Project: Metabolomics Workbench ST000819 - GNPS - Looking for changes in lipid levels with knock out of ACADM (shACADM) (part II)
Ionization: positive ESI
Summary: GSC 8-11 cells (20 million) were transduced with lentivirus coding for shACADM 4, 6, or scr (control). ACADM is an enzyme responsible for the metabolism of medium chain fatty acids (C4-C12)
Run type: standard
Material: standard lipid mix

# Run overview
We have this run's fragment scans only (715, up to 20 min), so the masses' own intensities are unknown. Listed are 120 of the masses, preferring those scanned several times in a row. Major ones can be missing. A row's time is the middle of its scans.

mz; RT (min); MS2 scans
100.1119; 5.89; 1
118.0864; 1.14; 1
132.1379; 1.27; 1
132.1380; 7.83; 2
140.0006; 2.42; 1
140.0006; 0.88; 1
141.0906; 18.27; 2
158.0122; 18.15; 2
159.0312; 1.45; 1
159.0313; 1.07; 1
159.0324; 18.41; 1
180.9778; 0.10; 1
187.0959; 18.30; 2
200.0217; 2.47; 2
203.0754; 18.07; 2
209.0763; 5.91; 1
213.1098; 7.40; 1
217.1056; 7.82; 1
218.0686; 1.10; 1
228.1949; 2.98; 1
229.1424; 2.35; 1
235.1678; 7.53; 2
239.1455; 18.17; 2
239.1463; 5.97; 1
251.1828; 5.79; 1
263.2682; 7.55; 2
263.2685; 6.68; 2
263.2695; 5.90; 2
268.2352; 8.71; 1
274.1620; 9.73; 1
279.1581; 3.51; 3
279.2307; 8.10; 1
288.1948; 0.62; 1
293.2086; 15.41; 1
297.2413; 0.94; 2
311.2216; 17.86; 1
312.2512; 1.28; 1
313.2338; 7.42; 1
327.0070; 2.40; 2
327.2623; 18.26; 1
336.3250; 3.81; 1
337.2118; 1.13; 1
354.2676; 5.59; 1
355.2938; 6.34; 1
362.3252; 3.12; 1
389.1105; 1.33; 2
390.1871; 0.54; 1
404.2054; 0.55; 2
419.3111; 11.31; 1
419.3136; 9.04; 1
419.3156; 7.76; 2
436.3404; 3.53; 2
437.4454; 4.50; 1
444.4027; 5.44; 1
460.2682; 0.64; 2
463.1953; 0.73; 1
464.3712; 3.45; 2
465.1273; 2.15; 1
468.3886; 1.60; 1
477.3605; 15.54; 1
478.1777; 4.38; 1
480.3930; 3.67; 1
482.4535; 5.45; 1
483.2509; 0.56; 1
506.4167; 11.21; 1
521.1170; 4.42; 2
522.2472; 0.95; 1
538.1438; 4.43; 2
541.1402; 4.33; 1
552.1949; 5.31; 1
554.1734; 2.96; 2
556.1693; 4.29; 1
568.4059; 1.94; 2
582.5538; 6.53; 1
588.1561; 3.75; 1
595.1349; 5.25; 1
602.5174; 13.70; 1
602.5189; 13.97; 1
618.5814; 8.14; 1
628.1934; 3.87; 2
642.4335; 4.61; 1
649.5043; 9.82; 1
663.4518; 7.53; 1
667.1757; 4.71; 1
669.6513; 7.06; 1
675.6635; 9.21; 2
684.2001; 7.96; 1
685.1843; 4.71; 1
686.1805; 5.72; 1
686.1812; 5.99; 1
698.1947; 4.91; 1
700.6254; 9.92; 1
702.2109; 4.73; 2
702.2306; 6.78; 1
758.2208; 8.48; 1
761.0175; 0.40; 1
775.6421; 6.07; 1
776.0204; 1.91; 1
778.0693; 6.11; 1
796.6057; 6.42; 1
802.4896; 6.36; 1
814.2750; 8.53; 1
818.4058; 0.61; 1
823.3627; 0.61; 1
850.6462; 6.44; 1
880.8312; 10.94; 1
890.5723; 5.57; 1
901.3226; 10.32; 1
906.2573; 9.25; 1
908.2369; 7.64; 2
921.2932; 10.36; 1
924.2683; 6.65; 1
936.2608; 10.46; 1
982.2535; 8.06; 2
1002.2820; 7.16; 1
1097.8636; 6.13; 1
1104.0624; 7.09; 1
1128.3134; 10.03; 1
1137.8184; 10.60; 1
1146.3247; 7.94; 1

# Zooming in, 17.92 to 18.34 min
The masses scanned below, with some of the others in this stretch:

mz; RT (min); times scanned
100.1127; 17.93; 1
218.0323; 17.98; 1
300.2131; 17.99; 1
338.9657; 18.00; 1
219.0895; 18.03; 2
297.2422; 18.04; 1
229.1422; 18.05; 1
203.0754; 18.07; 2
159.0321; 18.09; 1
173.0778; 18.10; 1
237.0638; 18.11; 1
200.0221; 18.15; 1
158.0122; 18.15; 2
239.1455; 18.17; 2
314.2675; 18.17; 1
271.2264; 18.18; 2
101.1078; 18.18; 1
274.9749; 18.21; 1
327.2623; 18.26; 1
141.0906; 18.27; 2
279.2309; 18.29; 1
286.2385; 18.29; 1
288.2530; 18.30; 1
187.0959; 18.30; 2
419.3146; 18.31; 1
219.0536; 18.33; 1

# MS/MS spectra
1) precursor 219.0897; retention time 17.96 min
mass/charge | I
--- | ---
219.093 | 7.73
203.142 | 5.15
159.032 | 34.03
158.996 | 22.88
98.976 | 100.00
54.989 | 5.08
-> Likely metal adduct ion. Estimated probability 0.71.

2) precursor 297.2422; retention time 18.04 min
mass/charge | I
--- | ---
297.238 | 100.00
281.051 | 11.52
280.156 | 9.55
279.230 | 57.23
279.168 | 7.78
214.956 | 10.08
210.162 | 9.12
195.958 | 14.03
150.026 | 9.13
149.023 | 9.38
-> No confident formula. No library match.

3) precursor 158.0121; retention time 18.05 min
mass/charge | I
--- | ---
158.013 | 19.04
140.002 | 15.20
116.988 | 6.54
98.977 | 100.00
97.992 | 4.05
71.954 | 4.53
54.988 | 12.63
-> Likely inorganic or metal-containing ion. Estimated probability 0.80.

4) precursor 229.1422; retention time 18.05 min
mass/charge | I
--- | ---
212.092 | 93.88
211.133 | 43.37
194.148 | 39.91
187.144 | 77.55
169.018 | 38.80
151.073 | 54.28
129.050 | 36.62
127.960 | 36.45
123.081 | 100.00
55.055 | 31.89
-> Tentative composition C12H21O4+.

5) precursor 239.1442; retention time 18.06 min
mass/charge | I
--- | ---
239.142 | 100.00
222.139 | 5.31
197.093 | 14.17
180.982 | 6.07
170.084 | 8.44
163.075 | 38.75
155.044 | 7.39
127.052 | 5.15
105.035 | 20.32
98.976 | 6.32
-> No confident formula. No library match.

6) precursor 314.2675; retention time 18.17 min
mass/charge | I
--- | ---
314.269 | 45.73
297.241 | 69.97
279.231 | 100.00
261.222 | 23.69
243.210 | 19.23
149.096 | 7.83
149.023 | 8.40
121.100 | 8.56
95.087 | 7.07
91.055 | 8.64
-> Ion formula C18H36NO3+; adduct and structure open. Estimated probability 0.92.
Annotated peaks:
m/z 314.269 precursor
m/z 297.241 C18H33O3+
m/z 279.231 C18H31O2+
m/z 261.222 C18H29O+
m/z 243.210 C18H27+
m/z 149.096 C10H13O+
m/z 121.100 C9H13+
m/z 91.055 C7H7+

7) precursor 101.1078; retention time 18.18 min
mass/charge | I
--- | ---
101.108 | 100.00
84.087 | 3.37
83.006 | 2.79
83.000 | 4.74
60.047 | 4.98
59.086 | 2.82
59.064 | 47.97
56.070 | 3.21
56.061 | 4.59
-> Tentative composition C5H13N2+. May be an in-source fragment.

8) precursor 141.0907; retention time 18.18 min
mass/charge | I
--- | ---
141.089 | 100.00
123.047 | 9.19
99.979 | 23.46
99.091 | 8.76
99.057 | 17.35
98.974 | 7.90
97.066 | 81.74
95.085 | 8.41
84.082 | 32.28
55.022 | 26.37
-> Neutral losses: CH2O2 to 95.085. Small ions: 99.091 C5H11N2+, 97.066 C6H9O+. No confident formula. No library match.

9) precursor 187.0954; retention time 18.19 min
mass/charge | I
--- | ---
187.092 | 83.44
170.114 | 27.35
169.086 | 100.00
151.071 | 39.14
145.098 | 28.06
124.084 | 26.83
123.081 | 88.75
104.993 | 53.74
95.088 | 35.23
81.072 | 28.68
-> Neutral losses: H2O to 169.086. Small ions: 123.081 C8H11O+. No confident formula. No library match.

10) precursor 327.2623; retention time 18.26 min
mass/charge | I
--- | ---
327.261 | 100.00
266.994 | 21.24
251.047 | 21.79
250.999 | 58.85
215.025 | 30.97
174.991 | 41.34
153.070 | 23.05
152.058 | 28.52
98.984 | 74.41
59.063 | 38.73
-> Tentative composition C18H35N2O3+. Another ion of the same compound would help confirm this.

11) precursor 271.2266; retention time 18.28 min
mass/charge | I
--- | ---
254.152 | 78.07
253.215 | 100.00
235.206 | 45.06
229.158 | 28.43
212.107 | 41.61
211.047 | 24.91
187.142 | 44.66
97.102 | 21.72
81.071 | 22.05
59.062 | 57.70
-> Neutral losses: H2O to 253.215, 2 H2O to 235.206. Small ions: 97.102 C7H13+, 81.071 C6H9+. No confident formula. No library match.

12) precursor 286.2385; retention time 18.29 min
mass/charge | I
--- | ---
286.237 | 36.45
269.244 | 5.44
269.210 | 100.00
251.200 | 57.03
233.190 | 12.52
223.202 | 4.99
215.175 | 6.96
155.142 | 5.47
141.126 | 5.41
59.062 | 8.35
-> Tentative composition C16H32NO3+. Estimated probability 0.80.
Annotated peaks:
m/z 286.237 precursor
m/z 269.210 C16H29O3+
m/z 251.200 C16H27O2+
m/z 233.190 C16H25O+
m/z 155.142 C10H19O+
m/z 141.126 C9H17O+

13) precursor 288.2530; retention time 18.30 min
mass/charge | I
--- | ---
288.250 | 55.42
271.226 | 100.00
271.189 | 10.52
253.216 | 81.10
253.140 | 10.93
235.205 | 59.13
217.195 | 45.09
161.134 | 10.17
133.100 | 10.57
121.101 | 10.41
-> Ion C16H34NO3+, likely [M+NH4]+ of C16H30O3; structure open. Estimated probability 0.95.
Annotated peaks:
m/z 288.250 precursor
m/z 271.226 C16H31O3+
m/z 253.216 C16H29O2+
m/z 235.205 C16H27O+
m/z 217.195 C16H25+
m/z 133.100 C10H13+
m/z 121.101 C9H13+

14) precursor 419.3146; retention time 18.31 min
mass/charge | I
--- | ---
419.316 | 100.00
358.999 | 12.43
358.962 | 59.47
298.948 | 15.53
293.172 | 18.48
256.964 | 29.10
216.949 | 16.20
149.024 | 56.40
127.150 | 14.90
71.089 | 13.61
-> Ion C26H43O4+, likely [M+H]+ of C26H42O4; structure open. Much of the strong signal is not assigned to this ion.

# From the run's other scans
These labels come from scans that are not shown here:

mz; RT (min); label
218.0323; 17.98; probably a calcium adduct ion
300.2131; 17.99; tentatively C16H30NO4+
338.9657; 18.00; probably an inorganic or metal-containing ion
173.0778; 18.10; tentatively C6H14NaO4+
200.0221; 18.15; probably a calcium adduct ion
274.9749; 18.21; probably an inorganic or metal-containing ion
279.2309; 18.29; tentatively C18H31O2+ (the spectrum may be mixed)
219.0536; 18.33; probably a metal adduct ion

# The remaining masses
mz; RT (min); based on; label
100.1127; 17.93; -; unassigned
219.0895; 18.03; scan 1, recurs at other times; probably a metal adduct ion (perhaps background, or a peak's tail)
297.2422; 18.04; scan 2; unassigned
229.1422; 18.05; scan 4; tentatively C12H21O4+
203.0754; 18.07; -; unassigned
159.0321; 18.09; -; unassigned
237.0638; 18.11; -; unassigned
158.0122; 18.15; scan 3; probably an inorganic or metal-containing ion
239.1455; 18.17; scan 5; unassigned
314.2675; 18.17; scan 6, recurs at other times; C18H36NO3+ (perhaps background, or a peak's tail)
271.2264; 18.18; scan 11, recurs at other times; unassigned (perhaps background, or a peak's tail)
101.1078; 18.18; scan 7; tentatively C5H13N2+
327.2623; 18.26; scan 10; tentatively C18H35N2O3+
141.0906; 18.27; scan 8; unassigned
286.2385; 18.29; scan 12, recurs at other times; tentatively C16H32NO3+ (perhaps background, or a peak's tail)
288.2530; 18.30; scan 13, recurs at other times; probably C16H30O3 [M+NH4]+ (perhaps background, or a peak's tail)
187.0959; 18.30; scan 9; unassigned
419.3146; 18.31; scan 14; probably C26H42O4 [M+H]+ (the spectrum may be mixed)